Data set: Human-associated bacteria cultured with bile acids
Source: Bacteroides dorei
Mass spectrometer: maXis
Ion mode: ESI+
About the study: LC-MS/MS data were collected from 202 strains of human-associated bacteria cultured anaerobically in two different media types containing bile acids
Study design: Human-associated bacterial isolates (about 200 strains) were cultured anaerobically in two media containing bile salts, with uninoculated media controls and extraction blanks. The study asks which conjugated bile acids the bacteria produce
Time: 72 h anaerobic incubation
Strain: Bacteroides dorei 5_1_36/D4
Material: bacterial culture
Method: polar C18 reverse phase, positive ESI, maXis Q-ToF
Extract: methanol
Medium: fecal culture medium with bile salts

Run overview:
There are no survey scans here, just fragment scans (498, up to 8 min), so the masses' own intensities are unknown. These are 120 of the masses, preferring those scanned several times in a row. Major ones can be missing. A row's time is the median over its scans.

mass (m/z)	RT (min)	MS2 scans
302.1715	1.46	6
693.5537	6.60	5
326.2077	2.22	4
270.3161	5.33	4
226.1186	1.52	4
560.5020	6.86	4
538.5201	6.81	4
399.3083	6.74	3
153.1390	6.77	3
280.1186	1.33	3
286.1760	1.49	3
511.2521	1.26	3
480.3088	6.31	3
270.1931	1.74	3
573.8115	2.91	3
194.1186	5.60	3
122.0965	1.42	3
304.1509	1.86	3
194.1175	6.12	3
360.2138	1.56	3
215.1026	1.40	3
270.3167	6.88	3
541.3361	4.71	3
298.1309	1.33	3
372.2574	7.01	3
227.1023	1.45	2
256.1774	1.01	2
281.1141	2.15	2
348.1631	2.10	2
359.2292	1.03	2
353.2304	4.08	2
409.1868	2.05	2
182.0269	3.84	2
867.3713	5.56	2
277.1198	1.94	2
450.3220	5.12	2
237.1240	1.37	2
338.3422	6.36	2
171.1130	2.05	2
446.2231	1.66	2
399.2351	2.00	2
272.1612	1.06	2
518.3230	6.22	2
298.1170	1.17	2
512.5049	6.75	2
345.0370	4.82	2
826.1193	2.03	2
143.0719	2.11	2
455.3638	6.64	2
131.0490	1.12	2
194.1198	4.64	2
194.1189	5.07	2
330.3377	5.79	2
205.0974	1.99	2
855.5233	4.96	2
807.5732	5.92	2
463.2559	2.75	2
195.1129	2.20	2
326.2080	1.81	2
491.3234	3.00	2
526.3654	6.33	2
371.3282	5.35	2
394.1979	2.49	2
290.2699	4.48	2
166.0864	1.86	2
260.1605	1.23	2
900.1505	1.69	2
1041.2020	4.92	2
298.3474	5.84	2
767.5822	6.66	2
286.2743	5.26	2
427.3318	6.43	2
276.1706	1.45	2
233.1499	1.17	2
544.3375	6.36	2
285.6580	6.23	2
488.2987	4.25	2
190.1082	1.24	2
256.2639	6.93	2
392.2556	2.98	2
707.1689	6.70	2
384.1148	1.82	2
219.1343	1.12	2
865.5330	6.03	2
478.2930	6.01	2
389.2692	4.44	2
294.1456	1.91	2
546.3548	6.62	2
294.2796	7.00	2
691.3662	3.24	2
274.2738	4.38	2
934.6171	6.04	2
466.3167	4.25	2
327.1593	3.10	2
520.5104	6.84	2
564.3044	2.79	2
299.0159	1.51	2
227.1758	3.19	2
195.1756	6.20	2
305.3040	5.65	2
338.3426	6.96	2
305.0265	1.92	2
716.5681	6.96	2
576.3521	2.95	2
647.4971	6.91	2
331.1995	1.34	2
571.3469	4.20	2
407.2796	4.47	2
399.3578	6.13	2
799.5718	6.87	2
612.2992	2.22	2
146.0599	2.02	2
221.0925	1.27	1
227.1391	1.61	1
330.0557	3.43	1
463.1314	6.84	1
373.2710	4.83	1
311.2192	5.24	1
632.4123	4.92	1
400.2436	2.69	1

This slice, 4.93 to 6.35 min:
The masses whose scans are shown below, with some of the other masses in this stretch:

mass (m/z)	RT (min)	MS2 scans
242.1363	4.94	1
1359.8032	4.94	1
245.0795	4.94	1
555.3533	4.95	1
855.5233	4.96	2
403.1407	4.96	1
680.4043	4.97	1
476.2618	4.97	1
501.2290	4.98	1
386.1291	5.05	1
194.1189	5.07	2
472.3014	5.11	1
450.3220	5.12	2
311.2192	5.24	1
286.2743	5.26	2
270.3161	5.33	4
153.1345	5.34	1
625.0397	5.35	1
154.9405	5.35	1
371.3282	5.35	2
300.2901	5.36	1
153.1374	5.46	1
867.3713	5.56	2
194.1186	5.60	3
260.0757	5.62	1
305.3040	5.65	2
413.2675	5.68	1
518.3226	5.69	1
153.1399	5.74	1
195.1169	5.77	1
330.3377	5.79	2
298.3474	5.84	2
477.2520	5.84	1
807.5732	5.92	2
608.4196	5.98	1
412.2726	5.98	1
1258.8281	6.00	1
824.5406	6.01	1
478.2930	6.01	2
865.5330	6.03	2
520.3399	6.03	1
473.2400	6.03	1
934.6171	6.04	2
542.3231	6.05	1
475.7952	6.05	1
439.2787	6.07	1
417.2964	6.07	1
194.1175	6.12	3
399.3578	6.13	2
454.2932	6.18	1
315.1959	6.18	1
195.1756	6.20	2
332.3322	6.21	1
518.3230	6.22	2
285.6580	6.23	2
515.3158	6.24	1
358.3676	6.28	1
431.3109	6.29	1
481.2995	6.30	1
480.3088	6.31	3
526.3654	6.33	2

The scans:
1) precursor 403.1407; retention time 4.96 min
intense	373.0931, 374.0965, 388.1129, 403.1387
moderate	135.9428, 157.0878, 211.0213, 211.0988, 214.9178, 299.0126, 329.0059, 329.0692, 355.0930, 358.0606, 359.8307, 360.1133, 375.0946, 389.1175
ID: Ion formula probably C21H23O8+.

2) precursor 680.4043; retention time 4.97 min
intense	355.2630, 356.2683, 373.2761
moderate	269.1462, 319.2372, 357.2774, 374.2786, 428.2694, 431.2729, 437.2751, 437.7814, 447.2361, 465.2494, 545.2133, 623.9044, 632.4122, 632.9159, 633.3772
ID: Ion formula probably C36H58NO11+. A better scan would help confirm this.
Peaks:
- 355.2630 = C24H35O2+
- 357.2774 = C24H37O2+
- 373.2761 = C27H35N+•
- 437.2751 = C21H41O9+
- 447.2361 = C25H35O7+
- 465.2494 = C25H37O8+

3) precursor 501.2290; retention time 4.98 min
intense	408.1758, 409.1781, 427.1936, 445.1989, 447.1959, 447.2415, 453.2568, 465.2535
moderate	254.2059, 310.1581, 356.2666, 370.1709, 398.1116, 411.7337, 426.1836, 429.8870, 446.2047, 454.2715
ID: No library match. No formula scored well. Neutral losses: 3 H2O to 447.1959.

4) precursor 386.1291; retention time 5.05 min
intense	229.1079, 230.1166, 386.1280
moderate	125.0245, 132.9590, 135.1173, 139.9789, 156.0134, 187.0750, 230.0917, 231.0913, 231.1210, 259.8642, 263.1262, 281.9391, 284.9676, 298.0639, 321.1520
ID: Ion formula probably C18H20N5O3S+.
Peaks:
- 135.1173 = C10H15+
- 187.0750 = C12H11O2+
- 229.1079 = C12H13N4O+
- 230.0917 = C12H12N3O2+
- 230.1166 = C14H16NO2+
- 231.1210 = C15H19S+
- 263.1262 = C13H17N3O3+•
- 298.0639 = C15H12N3O2S+
- 386.1280 = C18H20N5O3S+ (precursor)
Chance of each structure for C18H19N5O3S [M+H]+:
- 0.22 COc1ccc(C)c(Nc2nccnc2NS(=O)(=O)c2cccc(N)c2)c1
- 0.78 something else

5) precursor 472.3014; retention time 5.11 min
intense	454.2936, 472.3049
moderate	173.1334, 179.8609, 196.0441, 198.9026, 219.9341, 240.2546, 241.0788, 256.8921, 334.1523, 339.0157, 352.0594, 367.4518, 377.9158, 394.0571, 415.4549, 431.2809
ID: Ion formula probably C26H43NNaO5+. A better scan would help confirm this. Much of the strong signal is not assigned to this ion.

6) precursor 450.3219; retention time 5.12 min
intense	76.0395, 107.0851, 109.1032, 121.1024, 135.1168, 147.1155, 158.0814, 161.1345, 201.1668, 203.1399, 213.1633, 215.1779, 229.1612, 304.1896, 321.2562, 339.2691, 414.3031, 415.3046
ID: Likely glycodeoxycholic acid, CC(CCC(=O)NCC(=O)O)C1CCC2C3CCC4CC(O)CCC4(C)C3CC(O)C12C or a close isomer (C26H43NO5, [M+H]+).

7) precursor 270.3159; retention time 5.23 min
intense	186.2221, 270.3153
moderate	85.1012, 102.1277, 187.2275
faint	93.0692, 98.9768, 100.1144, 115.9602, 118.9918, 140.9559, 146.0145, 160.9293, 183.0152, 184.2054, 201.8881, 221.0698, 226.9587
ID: Composition C18H40N+; not identified further. Likely class: Organonitrogen compounds. A better scan would help confirm this.
Peaks:
- 85.1012 = C6H13+
- 102.1277 = C6H16N+
- 186.2221 = C12H28N+
- 270.3153 = C18H40N+ (precursor)

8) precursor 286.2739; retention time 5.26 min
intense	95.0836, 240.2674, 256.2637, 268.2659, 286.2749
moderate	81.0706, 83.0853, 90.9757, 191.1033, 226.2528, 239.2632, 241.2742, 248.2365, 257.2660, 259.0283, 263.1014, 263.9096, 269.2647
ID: Composition C17H36NO2+; not identified further. A better scan would help confirm this.
Peaks:
- 81.0706 = C6H9+
- 83.0853 = C6H11+
- 226.2528 = C15H32N+
- 240.2674 = C16H34N+
- 256.2637 = C16H34NO+
- 286.2749 = C17H36NO2+ (precursor)

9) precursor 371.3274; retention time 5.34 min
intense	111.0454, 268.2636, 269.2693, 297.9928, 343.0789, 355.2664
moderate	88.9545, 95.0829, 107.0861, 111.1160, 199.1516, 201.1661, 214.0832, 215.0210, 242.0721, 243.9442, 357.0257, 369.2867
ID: Ion formula probably C21H43N2O3+. Much of the strong signal is not assigned to this ion.

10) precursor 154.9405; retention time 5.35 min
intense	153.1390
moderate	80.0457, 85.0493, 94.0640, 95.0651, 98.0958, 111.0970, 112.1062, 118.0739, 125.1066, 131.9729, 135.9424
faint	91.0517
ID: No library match. No formula scored well.

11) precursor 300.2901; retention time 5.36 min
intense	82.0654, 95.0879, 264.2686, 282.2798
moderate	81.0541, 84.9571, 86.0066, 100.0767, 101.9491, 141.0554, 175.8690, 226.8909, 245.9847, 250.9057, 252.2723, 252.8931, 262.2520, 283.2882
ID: Composition C18H38NO2+; not identified further.

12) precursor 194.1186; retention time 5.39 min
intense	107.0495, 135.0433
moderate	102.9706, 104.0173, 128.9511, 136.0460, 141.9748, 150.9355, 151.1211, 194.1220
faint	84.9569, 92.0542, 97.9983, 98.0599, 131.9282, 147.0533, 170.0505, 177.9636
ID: Composition C11H16NO2+; not identified further. A better scan would help confirm this.
Peaks:
- 98.0599 = C5H8NO+
- 107.0495 = C7H7O+
- 135.0433 = C8H7O2+
Chance of each structure:
- 0.13 (4-carboxyphenyl)methyl-trimethylazanium, C[N+](C)(C)Cc1ccc(C(=O)O)cc1 as [M]+
- 0.03 2-phenyl-2-(trimethylazaniumyl)acetate, C[N+](C)(C)C(C(=O)[O-])c1ccccc1 as [M+H]+
- 0.03 C[N+](C)(C)CC(=O)c1ccc(O)cc1 as [M]+ (in silico)
- 0.81 something else

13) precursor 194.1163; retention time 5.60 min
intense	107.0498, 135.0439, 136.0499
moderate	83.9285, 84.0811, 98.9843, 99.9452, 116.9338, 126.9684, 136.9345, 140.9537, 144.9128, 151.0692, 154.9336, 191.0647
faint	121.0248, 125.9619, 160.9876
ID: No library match. No formula scored well. Fragments with one fitting formula: 107.0498 C7H7O+, 84.0811 C5H10N+.

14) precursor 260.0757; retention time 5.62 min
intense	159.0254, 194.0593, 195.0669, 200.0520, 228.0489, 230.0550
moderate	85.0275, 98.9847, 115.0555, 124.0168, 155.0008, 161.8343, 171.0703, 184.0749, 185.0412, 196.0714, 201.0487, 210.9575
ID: Ion formula probably C14H14NO2S+. A better scan would help confirm this.

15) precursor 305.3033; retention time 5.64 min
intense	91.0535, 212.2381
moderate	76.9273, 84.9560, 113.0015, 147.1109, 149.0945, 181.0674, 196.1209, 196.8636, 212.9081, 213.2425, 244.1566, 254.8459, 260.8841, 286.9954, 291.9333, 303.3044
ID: Likely Benzododecinium, CCCCCCCCCCCC[N+](C)(C)Cc1ccccc1 or a close isomer (C21H38N, [M]+). Likely class: Benzene and substituted derivatives. What was isolated is the M+1 isotope of that ion.

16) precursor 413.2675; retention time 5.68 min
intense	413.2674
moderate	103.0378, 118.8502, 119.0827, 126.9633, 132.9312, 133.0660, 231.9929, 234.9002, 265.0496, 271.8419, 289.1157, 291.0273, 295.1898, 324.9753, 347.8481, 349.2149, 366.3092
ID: Ion formula probably C24H38NaO4+. A better scan would help confirm this. Much of the strong signal is not assigned to this ion.

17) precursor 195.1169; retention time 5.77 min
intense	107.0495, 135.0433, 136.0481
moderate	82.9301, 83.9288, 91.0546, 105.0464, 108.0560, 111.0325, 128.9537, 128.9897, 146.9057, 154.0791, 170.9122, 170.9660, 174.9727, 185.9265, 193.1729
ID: Ion formula probably C15H15+. Possibly formed in the source. Much of the strong signal is not assigned to this ion.

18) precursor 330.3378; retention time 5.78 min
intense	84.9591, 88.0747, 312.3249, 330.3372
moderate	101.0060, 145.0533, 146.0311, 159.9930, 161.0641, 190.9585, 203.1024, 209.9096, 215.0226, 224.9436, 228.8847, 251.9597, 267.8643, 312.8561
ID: Ion formula probably C20H44NO2+.

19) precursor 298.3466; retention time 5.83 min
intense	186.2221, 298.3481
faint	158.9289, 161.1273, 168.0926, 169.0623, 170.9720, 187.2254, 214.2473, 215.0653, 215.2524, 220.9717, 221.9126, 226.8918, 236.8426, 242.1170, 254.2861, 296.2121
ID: Ion formula probably C20H44N+. Likely class: Organonitrogen compounds.
Peaks:
- 186.2221 = C12H28N+
- 298.3481 = C20H44N+ (precursor)

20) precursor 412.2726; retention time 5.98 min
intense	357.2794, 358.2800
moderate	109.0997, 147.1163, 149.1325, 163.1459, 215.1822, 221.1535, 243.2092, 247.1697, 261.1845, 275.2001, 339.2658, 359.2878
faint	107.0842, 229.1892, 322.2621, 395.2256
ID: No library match. No formula scored well. Fragments with one fitting formula: 149.1325 C11H17+, 147.1163 C11H15+.

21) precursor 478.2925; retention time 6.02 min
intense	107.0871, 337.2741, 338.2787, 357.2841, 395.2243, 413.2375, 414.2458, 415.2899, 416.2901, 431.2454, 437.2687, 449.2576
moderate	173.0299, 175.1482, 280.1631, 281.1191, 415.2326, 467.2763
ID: Composition C23H45NO7P+; not identified further. A better scan would help confirm this.

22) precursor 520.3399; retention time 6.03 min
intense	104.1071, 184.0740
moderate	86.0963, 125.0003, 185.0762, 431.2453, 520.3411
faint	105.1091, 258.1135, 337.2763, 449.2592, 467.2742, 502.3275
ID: Fragments are those of a lysophosphatidylcholine. Mass fits LPC 18:2, C26H50NO7P, as [M+H]+.
Peaks:
- 86.0963 = C5H12N+
- 104.1071 = C5H14NO+
- 125.0003 = C2H6O4P+
- 184.0740 = C5H15NO4P+
- 520.3411 = C26H51NO7P+ (precursor)

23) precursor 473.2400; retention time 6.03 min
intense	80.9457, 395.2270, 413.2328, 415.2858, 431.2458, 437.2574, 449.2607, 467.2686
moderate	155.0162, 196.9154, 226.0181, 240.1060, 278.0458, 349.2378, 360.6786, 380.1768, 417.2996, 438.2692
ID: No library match. No formula scored well.

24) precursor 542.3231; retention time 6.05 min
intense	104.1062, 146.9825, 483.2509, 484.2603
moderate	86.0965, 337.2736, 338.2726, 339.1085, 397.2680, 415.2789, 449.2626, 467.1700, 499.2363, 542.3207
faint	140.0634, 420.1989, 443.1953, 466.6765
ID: Comes out with scan 22, and together they fit one molecule, C26H50NO7P, as [M+H]+ there and [M+Na]+ here. The ion is then C26H50NNaO7P+.

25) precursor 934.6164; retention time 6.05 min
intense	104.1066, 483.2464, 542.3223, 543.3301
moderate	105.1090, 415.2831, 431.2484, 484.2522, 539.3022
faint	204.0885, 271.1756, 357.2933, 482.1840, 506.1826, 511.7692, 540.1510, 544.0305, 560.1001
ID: Ion formula probably C50H90NNaO11P+. This ion alone may not settle the call.
Peaks:
- 104.1066 = C5H14NO+

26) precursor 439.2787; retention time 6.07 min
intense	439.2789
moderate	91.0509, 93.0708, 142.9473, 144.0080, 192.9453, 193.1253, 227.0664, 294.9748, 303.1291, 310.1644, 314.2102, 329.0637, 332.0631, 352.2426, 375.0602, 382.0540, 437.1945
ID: Ion formula probably C21H40N2NaO6+. A better scan would help confirm this.

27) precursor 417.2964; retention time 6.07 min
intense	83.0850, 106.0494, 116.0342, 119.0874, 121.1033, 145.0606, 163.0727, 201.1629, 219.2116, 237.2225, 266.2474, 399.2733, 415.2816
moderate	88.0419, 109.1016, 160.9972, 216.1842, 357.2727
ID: Ion formula probably C21H41N2O6+.

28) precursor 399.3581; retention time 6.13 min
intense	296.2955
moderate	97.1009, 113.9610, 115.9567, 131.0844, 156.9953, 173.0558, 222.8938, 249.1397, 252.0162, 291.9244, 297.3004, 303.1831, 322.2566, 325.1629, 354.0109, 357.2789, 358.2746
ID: C23H47N2O3+; most likely C23H46N2O3 as [M+H]+. No structure assigned.
Peaks:
- 97.1009 = C7H13+
- 296.2955 = C19H38NO+
Chance of each structure for C23H46N2O3 [M+H]+:
- 0.46 pendecamaine, CCCCCCCCCCCCCCCC(=O)NCCC[N+](C)(C)CC(=O)[O-]
- 0.54 something else

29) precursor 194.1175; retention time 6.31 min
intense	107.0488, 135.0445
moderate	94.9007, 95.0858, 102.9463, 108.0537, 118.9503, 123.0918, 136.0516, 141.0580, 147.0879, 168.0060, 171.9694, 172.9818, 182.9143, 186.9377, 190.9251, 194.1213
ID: Composition C11H16NO2+; not identified further. A better scan would help confirm this.
Peaks:
- 95.0858 = C7H11+
- 107.0488 = C7H7O+
- 135.0445 = C8H7O2+

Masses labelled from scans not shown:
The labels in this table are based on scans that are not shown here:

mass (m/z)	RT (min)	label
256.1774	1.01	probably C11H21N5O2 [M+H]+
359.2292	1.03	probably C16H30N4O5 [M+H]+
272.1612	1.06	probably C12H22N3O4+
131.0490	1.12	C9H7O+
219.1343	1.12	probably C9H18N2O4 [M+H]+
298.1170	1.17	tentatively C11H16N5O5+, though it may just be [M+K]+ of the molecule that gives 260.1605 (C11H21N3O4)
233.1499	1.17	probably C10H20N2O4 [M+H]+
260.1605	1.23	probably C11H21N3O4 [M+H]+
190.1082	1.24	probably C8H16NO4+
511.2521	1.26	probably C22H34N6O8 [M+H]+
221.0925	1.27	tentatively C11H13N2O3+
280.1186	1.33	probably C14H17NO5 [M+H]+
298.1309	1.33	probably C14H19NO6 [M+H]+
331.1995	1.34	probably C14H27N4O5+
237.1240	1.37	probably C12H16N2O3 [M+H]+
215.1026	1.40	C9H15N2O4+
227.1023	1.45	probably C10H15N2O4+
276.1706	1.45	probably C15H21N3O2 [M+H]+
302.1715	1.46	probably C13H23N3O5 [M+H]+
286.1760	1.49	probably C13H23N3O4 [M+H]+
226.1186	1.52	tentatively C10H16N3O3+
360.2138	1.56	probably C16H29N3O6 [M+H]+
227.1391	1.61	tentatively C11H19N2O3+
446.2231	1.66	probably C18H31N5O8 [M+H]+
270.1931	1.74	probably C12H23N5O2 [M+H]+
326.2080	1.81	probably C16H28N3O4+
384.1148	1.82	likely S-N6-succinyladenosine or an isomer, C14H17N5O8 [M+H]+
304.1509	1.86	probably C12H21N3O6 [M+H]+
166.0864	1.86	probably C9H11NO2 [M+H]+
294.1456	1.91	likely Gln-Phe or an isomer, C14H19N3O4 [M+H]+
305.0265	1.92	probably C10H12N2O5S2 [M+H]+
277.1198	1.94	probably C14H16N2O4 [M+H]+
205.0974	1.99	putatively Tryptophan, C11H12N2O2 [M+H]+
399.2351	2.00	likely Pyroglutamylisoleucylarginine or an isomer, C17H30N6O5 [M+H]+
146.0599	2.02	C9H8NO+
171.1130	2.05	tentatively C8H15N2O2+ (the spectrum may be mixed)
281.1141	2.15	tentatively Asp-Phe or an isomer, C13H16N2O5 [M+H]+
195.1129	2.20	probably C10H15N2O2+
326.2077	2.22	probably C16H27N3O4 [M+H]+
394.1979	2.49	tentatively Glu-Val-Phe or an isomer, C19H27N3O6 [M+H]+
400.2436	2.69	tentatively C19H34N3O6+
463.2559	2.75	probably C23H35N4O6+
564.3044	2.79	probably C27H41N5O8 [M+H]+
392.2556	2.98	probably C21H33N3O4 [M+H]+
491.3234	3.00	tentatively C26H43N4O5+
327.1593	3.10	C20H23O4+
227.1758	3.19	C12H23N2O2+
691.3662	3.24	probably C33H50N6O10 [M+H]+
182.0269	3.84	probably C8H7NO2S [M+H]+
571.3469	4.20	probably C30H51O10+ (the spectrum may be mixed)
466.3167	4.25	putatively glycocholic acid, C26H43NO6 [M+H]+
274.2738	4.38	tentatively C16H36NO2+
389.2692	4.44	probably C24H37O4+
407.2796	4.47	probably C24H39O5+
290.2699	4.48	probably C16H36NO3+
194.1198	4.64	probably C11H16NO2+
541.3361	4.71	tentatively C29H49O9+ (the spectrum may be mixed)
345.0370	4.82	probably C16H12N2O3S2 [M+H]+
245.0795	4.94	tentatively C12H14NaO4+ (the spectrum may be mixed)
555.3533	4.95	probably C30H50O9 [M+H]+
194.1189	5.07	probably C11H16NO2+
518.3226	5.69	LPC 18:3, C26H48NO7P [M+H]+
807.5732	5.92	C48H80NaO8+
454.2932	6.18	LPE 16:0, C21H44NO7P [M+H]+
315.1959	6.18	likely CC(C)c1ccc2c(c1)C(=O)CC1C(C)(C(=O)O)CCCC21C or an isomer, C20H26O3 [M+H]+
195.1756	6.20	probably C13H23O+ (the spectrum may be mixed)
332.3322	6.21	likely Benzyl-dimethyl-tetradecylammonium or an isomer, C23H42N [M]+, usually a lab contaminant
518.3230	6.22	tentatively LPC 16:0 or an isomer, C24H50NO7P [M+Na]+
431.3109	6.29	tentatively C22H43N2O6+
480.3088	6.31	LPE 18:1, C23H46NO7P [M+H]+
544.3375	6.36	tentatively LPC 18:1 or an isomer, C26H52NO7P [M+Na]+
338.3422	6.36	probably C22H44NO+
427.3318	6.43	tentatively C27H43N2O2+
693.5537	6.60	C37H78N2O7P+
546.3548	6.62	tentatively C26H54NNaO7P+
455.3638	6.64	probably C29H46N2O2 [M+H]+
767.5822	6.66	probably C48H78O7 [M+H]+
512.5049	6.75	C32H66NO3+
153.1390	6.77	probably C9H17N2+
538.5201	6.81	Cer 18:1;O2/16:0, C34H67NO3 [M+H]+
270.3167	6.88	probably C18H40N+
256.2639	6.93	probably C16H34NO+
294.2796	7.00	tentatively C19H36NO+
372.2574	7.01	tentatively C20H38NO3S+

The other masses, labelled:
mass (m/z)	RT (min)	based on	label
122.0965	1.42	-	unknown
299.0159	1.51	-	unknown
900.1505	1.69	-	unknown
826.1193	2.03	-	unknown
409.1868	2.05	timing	probably [2M+H]+ of the molecule that gives 205.0974 (putatively Tryptophan)
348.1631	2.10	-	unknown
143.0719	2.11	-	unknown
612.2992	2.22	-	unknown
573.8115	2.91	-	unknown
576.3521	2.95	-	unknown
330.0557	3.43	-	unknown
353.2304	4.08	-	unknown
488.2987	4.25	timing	probably [M+Na]+ of the molecule that gives 466.3167 (putatively glycocholic acid)
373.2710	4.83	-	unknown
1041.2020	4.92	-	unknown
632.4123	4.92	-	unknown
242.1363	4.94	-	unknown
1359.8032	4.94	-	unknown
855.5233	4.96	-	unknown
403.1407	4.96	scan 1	tentatively C21H23O8+
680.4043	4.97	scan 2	tentatively C36H58NO11+
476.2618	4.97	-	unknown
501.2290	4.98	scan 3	unknown
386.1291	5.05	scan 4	tentatively C18H20N5O3S+
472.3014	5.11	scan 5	tentatively C26H43NNaO5+ (the spectrum may be mixed)
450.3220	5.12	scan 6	likely glycodeoxycholic acid or an isomer, C26H43NO5 [M+H]+
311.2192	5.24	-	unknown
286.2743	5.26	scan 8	probably C17H36NO2+
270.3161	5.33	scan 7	probably C18H40N+
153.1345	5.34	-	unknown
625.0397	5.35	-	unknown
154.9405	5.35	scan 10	unknown
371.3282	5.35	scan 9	tentatively C21H43N2O3+ (the spectrum may be mixed)
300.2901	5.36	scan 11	probably C18H38NO2+
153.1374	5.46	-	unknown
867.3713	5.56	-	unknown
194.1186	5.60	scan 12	probably C11H16NO2+
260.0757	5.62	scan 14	tentatively C14H14NO2S+
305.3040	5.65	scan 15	perhaps an isotope peak of C21H38N+
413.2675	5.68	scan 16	tentatively C24H38NaO4+ (the spectrum may be mixed)
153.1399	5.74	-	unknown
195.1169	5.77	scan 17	tentatively C15H15+ (the spectrum may be mixed)
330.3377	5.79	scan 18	tentatively C20H44NO2+
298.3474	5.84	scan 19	tentatively C20H44N+
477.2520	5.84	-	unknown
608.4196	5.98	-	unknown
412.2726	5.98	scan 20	unknown
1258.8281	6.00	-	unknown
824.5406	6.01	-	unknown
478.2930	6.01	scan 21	probably C23H45NO7P+
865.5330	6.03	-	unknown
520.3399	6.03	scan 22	LPC 18:2, C26H50NO7P [M+H]+
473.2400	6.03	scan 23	unknown
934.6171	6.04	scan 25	tentatively C50H90NNaO11P+
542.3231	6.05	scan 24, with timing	probably [M+Na]+ of the molecule that gives 520.3399 (LPC 18:2)
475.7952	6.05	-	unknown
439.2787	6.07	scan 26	tentatively C21H40N2NaO6+
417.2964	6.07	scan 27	tentatively C21H41N2O6+
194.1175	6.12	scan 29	probably C11H16NO2+
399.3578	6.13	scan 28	probably C23H46N2O3 [M+H]+
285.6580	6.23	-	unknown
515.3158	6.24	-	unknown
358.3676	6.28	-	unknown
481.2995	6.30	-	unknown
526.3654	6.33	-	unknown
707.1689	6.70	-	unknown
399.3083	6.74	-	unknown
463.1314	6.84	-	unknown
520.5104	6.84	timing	probably [M+H-H2O]+ of the molecule that gives 538.5201 (Cer 18:1;O2/16:0)
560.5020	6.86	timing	probably [M+Na]+ of the molecule that gives 538.5201 (Cer 18:1;O2/16:0)
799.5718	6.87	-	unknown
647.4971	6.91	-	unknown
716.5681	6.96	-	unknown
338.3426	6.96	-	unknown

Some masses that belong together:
- At 1.99 min, 2 masses probably come from one molecule, putatively Tryptophan (C11H12N2O2): 205.0974 [M+H]+ and 409.1868 [2M+H]+.
- At 4.25 min, 2 masses probably come from one molecule, putatively glycocholic acid (C26H43NO6): 466.3167 [M+H]+ and 488.2987 [M+Na]+.
- At 6.03 min, 2 masses probably come from one molecule, LPC 18:2 (C26H50NO7P): 520.3399 [M+H]+ and 542.3231 [M+Na]+.
- At 6.81 min, 3 masses probably come from one molecule, Cer 18:1;O2/16:0 (C34H67NO3): 538.5201 [M+H]+, 560.5020 [M+Na]+ and 520.5104 [M+H-H2O]+.